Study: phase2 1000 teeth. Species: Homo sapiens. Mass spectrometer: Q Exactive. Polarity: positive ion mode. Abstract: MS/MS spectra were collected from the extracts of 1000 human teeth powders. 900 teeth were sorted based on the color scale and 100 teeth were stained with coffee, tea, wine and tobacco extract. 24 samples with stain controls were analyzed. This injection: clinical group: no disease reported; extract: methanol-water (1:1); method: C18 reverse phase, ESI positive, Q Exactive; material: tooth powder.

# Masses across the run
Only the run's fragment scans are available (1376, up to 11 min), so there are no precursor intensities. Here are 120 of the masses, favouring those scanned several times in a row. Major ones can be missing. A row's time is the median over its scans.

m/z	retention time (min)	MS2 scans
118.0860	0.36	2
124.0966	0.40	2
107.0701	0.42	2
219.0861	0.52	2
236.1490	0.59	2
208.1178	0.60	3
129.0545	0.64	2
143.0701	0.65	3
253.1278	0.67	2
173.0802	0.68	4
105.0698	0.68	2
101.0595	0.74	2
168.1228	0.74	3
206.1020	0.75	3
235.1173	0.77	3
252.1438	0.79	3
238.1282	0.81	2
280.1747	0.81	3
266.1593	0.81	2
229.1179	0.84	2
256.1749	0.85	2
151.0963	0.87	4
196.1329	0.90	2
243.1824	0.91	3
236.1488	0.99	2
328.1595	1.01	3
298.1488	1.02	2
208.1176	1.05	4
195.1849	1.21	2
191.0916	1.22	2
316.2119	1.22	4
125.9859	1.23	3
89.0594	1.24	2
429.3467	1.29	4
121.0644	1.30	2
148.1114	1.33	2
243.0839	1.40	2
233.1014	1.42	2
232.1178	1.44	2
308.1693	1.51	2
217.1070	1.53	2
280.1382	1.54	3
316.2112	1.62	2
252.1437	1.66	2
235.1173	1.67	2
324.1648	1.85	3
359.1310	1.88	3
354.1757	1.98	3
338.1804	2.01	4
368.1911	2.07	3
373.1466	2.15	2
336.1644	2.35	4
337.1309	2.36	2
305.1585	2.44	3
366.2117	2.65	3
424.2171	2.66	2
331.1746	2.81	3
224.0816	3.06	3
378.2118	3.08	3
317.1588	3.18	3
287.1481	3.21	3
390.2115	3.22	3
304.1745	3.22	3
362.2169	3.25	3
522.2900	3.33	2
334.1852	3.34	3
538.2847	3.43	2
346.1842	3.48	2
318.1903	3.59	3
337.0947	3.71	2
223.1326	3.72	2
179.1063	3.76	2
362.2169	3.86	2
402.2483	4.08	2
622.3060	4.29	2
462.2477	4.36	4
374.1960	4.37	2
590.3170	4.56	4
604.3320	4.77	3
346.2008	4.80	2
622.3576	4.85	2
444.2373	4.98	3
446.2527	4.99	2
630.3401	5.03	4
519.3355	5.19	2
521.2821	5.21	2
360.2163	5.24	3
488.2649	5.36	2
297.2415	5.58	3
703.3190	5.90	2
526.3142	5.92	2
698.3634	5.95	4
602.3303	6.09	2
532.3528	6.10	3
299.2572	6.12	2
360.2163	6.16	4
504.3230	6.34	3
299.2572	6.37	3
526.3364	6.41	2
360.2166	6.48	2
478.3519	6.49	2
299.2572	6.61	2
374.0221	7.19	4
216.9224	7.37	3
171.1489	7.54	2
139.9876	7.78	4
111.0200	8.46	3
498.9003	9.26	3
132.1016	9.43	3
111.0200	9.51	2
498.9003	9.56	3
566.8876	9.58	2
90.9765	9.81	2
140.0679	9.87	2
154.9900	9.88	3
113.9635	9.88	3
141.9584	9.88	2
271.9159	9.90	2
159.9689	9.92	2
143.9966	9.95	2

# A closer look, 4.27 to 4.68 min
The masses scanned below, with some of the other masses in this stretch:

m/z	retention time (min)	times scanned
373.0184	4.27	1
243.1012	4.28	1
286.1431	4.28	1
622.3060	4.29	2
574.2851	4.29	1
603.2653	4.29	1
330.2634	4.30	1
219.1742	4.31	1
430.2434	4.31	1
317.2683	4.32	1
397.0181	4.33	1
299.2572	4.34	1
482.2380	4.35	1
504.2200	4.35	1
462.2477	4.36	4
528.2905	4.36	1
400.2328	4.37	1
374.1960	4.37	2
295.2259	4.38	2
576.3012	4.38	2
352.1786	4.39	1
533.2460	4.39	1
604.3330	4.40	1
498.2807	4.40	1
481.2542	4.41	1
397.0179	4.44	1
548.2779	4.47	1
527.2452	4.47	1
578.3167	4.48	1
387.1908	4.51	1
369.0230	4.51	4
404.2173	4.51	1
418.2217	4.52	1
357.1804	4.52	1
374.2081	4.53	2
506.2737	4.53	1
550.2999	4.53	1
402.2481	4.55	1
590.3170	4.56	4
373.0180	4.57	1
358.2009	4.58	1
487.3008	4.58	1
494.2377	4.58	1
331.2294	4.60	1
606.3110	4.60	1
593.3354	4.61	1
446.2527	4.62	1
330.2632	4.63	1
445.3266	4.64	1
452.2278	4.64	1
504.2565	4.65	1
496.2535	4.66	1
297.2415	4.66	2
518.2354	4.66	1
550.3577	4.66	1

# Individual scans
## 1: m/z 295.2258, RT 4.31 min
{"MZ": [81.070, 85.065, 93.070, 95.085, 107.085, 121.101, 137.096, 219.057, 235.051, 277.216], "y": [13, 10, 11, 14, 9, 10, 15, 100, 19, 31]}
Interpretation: Best ion formula, uncertain: C18H31O3+.

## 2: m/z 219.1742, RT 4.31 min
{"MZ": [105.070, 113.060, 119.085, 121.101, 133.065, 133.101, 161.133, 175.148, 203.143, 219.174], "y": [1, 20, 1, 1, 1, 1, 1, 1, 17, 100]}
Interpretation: Ion formula C15H23O+; adduct and structure open.

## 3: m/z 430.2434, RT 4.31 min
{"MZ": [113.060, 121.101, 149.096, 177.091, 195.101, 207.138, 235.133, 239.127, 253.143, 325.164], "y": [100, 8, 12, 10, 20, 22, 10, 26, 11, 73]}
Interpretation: Best ion formula, uncertain: C21H36NO8+. This ion alone may not settle the call. Confidence 0.78.
Fragment ions:
- 113.060 C6H9O2+
- 121.101 C9H13+
- 149.096 C10H13O+
- 177.091 C11H13O2+
- 195.101 C11H15O3+
- 207.138 C13H19O2+
- 235.133 C14H19O3+
- 239.127 C13H19O4+
- 253.143 C14H21O4+
- 325.164 C17H25O6+

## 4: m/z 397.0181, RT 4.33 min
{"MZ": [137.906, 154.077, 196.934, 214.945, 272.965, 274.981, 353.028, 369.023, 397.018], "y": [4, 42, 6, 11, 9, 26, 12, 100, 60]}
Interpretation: Precursor loses CO to 369.023, CO2 to 353.028. Tentative formulas, best first: C16H15BrFN2O4+, score 0.09.

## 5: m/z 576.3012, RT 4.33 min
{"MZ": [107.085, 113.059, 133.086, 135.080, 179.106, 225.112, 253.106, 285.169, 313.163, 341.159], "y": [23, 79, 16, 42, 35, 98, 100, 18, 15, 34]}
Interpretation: C27H46NO12+; most likely C27H42O12 as [M+NH4]+. No structure assigned. Confidence 0.89. Class: Carboxylic acids and derivatives.
Fragment ions:
- 107.085 C8H11+
- 113.059 C6H9O2+
- 133.086 C6H13O3+
- 135.080 C9H11O+
- 179.106 C11H15O2+
- 225.112 C12H17O4+
- 253.106 C13H17O5+
- 285.169 C15H25O5+
- 313.163 C16H25O6+
- 341.159 C17H25O7+

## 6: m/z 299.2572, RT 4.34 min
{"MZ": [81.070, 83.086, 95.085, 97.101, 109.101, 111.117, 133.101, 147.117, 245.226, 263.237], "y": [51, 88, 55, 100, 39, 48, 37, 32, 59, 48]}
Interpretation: C18H35O3+; most likely C18H34O3 as [M+H]+. No structure assigned. Confidence 0.80.
Fragment ions:
- 81.070 C6H9+
- 83.086 C6H11+
- 95.085 C7H11+
- 97.101 C7H13+
- 109.101 C8H13+
- 111.117 C8H15+
- 133.101 C10H13+
- 147.117 C11H15+
- 245.226 C18H29+
- 263.237 C18H31O+
Structure candidates for C18H34O3 [M+H]+, most likely first:
- 0.31 FA 18:1+1O, CCCCCCCCC1OC1CCCCCCCC(=O)O
- 0.05 10-Oxooctadecanoic acid, CCCCCCCCC(=O)CCCCCCCCC(=O)O
- 0.04 12-Oxooctadecanoic acid, CCCCCCC(=O)CCCCCCCCCCC(=O)O
- 0.60 something else

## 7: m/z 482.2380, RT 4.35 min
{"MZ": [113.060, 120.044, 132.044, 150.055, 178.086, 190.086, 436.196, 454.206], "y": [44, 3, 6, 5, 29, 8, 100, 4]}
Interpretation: Ion formula C24H36NO9+; adduct and structure open. Confidence 0.96.
Fragment ions:
- 113.060 C6H9O2+
- 132.044 C8H6NO+
- 150.055 C8H8NO2+
- 178.086 C10H12NO2+
- 190.086 C11H12NO2+
- 436.196 C22H30NO8+
- 454.206 C22H32NO9+

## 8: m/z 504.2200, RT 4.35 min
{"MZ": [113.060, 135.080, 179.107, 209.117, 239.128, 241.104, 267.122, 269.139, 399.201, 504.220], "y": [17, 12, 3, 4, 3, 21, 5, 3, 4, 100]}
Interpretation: Ion formula C24H35NNaO9+; adduct and structure open. This ion alone may not settle the call. Confidence 0.94.
Fragment ions:
- 113.060 C6H9O2+
- 135.080 C9H11O+
- 179.107 C11H15O2+
- 209.117 C12H17O3+
- 239.128 C13H19O4+
- 241.104 C10H18NaO5+
- 267.122 C14H19O5+
- 269.139 C14H21O5+
- 399.201 C20H31O8+
- 504.220 precursor

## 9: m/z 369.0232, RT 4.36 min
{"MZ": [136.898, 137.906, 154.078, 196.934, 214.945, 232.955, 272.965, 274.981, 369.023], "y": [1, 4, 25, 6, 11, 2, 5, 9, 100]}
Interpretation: Likely inorganic or metal-containing ion. Confidence 0.80.

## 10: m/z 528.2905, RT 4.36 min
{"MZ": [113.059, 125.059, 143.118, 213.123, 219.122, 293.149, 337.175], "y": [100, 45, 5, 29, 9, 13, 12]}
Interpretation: Small ions: 143.118 C7H15N2O+, 125.059 C7H9O2+, 113.059 C6H9O2+. Tentative formulas, best first: C25H42N3O9+, score 0.23.

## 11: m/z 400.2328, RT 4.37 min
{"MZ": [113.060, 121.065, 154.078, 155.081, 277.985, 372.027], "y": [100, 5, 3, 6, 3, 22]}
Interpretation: C20H34NO7+; most likely C20H30O7 as [M+NH4]+. No structure assigned. Confidence 0.97. Class: Phenol ethers.
Fragment ions:
- 113.060 C6H9O2+
- 121.065 C8H9O+
Structure candidates for C20H30O7 [M+NH4]+, most likely first:
- 0.47 C=C(C)C(=O)OCCOCCOCCOCCOCCOc1ccccc1
- 0.53 something else

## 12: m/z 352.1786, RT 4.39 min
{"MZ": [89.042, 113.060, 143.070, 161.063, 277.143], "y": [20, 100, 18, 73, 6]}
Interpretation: Tentative formulas, best first: C15H30NO6S+, score 0.59. The first would be C15H29NO6S as [M+H]+. Under C15H30NO6S+: fragment formulas: 161.063 C7H13O2S+, 143.070 C7H11O3+, 113.060 C6H9O2+, 89.042 C4H9S+.

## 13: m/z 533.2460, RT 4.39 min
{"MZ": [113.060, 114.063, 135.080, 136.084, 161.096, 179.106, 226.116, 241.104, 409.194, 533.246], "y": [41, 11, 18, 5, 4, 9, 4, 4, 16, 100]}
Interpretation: Small ions: 135.080 C9H11O+, 113.060 C6H9O2+.

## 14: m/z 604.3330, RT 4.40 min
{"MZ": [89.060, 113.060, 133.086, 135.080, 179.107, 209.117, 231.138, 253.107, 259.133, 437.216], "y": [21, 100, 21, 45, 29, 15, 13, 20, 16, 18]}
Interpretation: Small ions: 135.080 C9H11O+, 133.086 C6H13O3+, 113.060 C6H9O2+, 89.060 C4H9O2+. Possible markers: 133.086 (polyethylene glycol unit), 89.060 (polyethylene glycol unit). Tentative formulas, best first: C29H50NO12+, score 0.33.

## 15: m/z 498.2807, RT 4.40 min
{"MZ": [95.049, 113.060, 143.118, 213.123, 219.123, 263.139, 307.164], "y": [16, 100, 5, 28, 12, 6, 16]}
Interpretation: Small ions: 113.060 C6H9O2+, 95.049 C6H7O+. Tentative formulas, best first: C24H40N3O8+, score 0.27.

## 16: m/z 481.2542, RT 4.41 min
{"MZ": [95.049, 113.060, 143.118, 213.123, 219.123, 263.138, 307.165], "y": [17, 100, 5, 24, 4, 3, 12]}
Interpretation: Small ions: 113.060 C6H9O2+, 95.049 C6H7O+. Tentative formulas, best first: C24H37N2O8+, score 0.37.

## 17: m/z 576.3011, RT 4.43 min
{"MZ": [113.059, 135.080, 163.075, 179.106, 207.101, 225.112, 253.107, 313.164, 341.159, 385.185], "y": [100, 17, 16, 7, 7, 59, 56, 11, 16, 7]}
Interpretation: C27H46NO12+; most likely C27H42O12 as [M+NH4]+. No structure assigned. Confidence 0.89.
Fragment ions:
- 113.059 C6H9O2+
- 135.080 C9H11O+
- 163.075 C10H11O2+
- 179.106 C11H15O2+
- 207.101 C12H15O3+
- 225.112 C12H17O4+
- 253.107 C13H17O5+
- 313.164 C16H25O6+
- 341.159 C17H25O7+
- 385.185 C19H29O8+

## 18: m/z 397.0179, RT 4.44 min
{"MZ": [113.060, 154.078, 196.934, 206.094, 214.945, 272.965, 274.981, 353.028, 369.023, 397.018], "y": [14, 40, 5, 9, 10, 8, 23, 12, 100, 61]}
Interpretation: Precursor loses CO to 369.023, CO2 to 353.028. Small ions: 113.060 C6H9O2+. Tentative formulas, best first: C16H15BrFN2O4+, score 0.08.

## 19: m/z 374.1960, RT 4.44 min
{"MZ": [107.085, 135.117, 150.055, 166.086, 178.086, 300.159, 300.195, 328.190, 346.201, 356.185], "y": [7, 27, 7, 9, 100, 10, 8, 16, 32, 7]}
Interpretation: C21H28NO5+; most likely C21H27NO5 as [M+H]+. No structure assigned. Confidence 0.83.
Fragment ions:
- 107.085 C8H11+
- 135.117 C10H15+
- 150.055 C8H8NO2+
- 166.086 C9H12NO2+
- 178.086 C10H12NO2+
- 300.159 C18H22NO3+
- 300.195 C19H26NO2+
- 328.190 C20H26NO3+
- 346.201 C20H28NO4+
- 356.185 C21H26NO4+

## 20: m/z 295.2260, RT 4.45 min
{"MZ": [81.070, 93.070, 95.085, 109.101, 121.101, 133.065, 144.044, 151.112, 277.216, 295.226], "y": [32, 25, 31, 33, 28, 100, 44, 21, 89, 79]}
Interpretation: C18H31O3+; most likely C18H30O3 as [M+H]+. No structure assigned. Confidence 0.87.
Fragment ions:
- 81.070 C6H9+
- 93.070 C7H9+
- 95.085 C7H11+
- 109.101 C8H13+
- 121.101 C9H13+
- 133.065 C9H9O+
- 151.112 C10H15O+
- 277.216 C18H29O2+
- 295.226 precursor

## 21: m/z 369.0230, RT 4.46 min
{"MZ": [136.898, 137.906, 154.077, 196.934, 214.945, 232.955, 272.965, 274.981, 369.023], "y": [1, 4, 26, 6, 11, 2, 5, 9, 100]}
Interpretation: Likely inorganic or metal-containing ion. Confidence 0.80.

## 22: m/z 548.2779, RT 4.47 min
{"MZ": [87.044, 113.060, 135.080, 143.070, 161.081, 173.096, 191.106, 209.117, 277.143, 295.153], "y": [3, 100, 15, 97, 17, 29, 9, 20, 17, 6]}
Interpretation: Small ions: 161.081 C7H13O4+, 143.070 C7H11O3+, 135.080 C9H11O+, 113.060 C6H9O2+. Tentative formulas, best first: C28H42N3O6S+, score 0.27.

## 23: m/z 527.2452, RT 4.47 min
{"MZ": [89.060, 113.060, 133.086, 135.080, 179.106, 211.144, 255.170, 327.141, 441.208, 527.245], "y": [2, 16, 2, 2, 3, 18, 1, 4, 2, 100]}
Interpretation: Small ions: 135.080 C9H11O+, 133.086 C6H13O3+, 113.060 C6H9O2+, 89.060 C4H9O2+.

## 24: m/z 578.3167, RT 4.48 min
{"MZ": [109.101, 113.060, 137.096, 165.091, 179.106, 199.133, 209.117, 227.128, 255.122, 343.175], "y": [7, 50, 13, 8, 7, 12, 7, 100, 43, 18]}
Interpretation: Tentative formulas, best first: C27H48NO12+, score 0.82. The first would be C27H44O12 as [M+NH4]+. Under C27H48NO12+: assigned ions: 343.175 C17H27O7+, 255.122 C13H19O5+, 227.128 C12H19O4+, 209.117 C12H17O3+, 199.133 C11H19O3+, 179.106 C11H15O2+, 165.091 C10H13O2+, 137.096 C9H13O+, 113.060 C6H9O2+, 109.101 C8H13+.

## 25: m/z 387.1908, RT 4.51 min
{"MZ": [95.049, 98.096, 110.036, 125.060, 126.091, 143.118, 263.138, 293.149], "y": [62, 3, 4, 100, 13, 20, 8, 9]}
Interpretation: C21H27N2O5+; most likely C21H26N2O5 as [M+H]+. No structure assigned. Confidence 0.84.
Fragment ions:
- 95.049 C6H7O+
- 125.060 C7H9O2+
- 126.091 C7H12NO+
- 143.118 C7H15N2O+
- 263.138 C14H19N2O3+
- 293.149 C15H21N2O4+
Structure candidates for C21H26N2O5 [M+H]+, most likely first:
- 0.17 COCc1ccc(CN2CCCC(CNC(=O)c3ccc4c(c3)OCO4)C2)o1
- 0.04 CC(=O)Oc1cccc(C(=O)NC2CCN(C(=O)C=C3CCOCC3)CC2)c1
- 0.79 something else

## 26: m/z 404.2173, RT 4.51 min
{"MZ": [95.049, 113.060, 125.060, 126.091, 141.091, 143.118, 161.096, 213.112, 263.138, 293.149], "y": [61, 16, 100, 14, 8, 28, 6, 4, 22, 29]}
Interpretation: Comes out with scan 25, and together they fit one molecule, C21H26N2O5, as [M+H]+ there and [M+NH4]+ here. So this ion is probably C21H30N3O5+.
Fragment ions:
- 95.049 C6H7O+
- 113.060 C6H9O2+
- 125.060 C7H9O2+
- 126.091 C7H12NO+
- 141.091 C8H13O2+
- 143.118 C7H15N2O+
- 161.096 C11H13O+
- 213.112 C11H17O4+
- 263.138 C14H19N2O3+
- 293.149 C15H21N2O4+

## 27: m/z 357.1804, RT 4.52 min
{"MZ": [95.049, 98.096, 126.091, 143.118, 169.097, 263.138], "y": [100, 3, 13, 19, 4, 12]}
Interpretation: C20H25N2O4+; most likely C20H24N2O4 as [M+H]+. No structure assigned. Confidence 0.87.
Fragment ions:
- 95.049 C6H7O+
- 126.091 C7H12NO+
- 143.118 C7H15N2O+
- 263.138 C14H19N2O3+
Structure candidates for C20H24N2O4 [M+H]+, most likely first:
- 0.34 phenyl N-[6-(phenoxycarbonylamino)hexyl]carbamate, O=C(NCCCCCCNC(=O)Oc1ccccc1)Oc1ccccc1
- 0.66 something else

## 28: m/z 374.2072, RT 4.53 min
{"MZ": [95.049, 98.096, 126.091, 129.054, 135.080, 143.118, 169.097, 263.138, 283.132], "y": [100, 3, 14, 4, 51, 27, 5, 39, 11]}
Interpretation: Elutes with scan 27, and the two masses fit one molecule, C20H24N2O4, as [M+H]+ there and [M+NH4]+ here. That would make the ion C20H28N3O4+.
Fragment ions:
- 95.049 C6H7O+
- 126.091 C7H12NO+
- 129.054 C6H9O3+
- 135.080 C9H11O+
- 143.118 C7H15N2O+
- 169.097 C8H13N2O2+
- 263.138 C14H19N2O3+
- 283.132 C18H19O3+

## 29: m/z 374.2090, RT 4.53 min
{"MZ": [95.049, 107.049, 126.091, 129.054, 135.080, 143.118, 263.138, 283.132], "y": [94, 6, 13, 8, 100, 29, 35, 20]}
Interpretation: Appears at about the same time as scan 27, and together they fit one molecule, C20H24N2O4, as [M+H]+ there and [M+NH4]+ here. From this scan alone: Small ions: 143.118 C7H15N2O+, 135.080 C9H11O+, 129.054 C6H9O3+, 126.091 C7H12NO+, 107.049 C7H7O+, 95.049 C6H7O+.

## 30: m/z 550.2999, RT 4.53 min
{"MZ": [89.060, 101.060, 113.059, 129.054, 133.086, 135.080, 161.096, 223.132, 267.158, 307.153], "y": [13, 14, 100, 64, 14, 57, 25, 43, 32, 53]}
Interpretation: C29H44NO9+; most likely C29H40O9 as [M+NH4]+. No structure assigned. Confidence 0.78.
Fragment ions:
- 89.060 C4H9O2+
- 101.060 C5H9O2+
- 113.059 C6H9O2+
- 129.054 C6H9O3+
- 133.086 C6H13O3+
- 135.080 C9H11O+
- 161.096 C11H13O+
- 223.132 C13H19O3+
- 267.158 C15H23O4+
- 307.153 C17H23O5+

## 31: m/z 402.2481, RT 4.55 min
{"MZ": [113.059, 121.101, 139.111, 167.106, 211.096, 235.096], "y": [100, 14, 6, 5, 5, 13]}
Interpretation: Best ion formula, uncertain: C20H36NO7+. Confidence 0.51.
Fragment ions:
- 113.059 C6H9O2+
- 121.101 C9H13+
- 139.111 C9H15O+
- 167.106 C10H15O2+
- 211.096 C11H15O4+

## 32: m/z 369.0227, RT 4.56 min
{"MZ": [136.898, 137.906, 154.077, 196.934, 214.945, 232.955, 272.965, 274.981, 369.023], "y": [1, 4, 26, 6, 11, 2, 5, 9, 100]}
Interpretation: Likely inorganic or metal-containing ion. Confidence 0.80.

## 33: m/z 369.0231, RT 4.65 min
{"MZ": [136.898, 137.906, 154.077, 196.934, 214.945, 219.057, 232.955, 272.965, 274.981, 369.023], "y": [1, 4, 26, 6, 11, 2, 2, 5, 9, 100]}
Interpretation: Likely inorganic or metal-containing ion. Confidence 0.80.

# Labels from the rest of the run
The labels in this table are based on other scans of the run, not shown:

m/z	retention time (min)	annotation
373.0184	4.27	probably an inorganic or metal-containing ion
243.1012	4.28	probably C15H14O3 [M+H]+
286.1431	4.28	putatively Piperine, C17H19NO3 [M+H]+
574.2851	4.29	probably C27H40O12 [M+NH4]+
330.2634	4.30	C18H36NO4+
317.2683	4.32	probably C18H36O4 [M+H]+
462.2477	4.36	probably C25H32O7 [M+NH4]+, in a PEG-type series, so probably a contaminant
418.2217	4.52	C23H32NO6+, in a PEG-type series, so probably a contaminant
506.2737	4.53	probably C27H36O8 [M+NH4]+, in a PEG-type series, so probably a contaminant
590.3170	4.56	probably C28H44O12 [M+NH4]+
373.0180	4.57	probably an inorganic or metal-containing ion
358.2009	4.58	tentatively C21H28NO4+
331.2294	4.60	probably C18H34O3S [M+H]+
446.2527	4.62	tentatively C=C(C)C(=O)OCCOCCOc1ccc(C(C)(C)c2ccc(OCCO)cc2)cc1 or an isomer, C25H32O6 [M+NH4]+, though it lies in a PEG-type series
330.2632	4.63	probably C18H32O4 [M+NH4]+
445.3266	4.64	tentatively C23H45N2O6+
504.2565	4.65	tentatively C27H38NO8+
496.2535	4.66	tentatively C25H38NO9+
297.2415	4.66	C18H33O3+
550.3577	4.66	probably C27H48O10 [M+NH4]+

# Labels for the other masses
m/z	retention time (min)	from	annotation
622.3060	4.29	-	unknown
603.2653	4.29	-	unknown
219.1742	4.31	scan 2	probably C15H23O+
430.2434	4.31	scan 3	tentatively C21H36NO8+
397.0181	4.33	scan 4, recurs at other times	unknown (perhaps background, or a peak's tail)
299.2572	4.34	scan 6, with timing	probably [M+H-H2O]+ of the molecule that gives 317.2683 (C18H36O4)
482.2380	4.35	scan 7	C24H36NO9+
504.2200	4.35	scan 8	probably C24H35NNaO9+
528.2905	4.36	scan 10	unknown
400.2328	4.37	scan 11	probably C20H30O7 [M+NH4]+
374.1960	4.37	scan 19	probably C21H27NO5 [M+H]+, in a PEG-type series, so probably a contaminant
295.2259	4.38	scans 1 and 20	probably C18H30O3 [M+H]+
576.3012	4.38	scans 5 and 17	probably C27H42O12 [M+NH4]+
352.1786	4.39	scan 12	unknown
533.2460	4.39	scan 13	unknown
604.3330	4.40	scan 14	unknown
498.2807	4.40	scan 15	unknown
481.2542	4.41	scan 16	unknown
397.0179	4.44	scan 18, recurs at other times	unknown (perhaps background, or a peak's tail)
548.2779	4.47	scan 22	unknown
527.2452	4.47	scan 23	unknown
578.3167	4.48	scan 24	unknown
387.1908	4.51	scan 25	probably C21H26N2O5 [M+H]+
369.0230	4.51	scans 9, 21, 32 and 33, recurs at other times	probably an inorganic or metal-containing ion (perhaps background, or a peak's tail)
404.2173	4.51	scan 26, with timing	probably [M+NH4]+ of the molecule that gives 387.1908 (C21H26N2O5)
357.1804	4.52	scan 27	probably C20H24N2O4 [M+H]+
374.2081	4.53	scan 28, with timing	probably [M+NH4]+ of the molecule that gives 357.1804 (C20H24N2O4)
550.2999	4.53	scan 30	probably C29H40O9 [M+NH4]+, in a PEG-type series, so probably a contaminant
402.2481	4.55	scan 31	tentatively C20H36NO7+
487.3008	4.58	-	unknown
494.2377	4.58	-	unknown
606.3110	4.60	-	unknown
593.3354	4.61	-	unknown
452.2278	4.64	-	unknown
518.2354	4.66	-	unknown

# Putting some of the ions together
- At 4.32 min, 2 masses probably come from one molecule, C18H36O4: 317.2683 [M+H]+ and 299.2572 [M+H-H2O]+.
- At 4.51 min, 2 masses probably come from one molecule, C21H26N2O5: 387.1908 [M+H]+ and 404.2173 [M+NH4]+.
- At 4.52 min, 2 masses probably come from one molecule, C20H24N2O4: 357.1804 [M+H]+ and 374.2081 [M+NH4]+.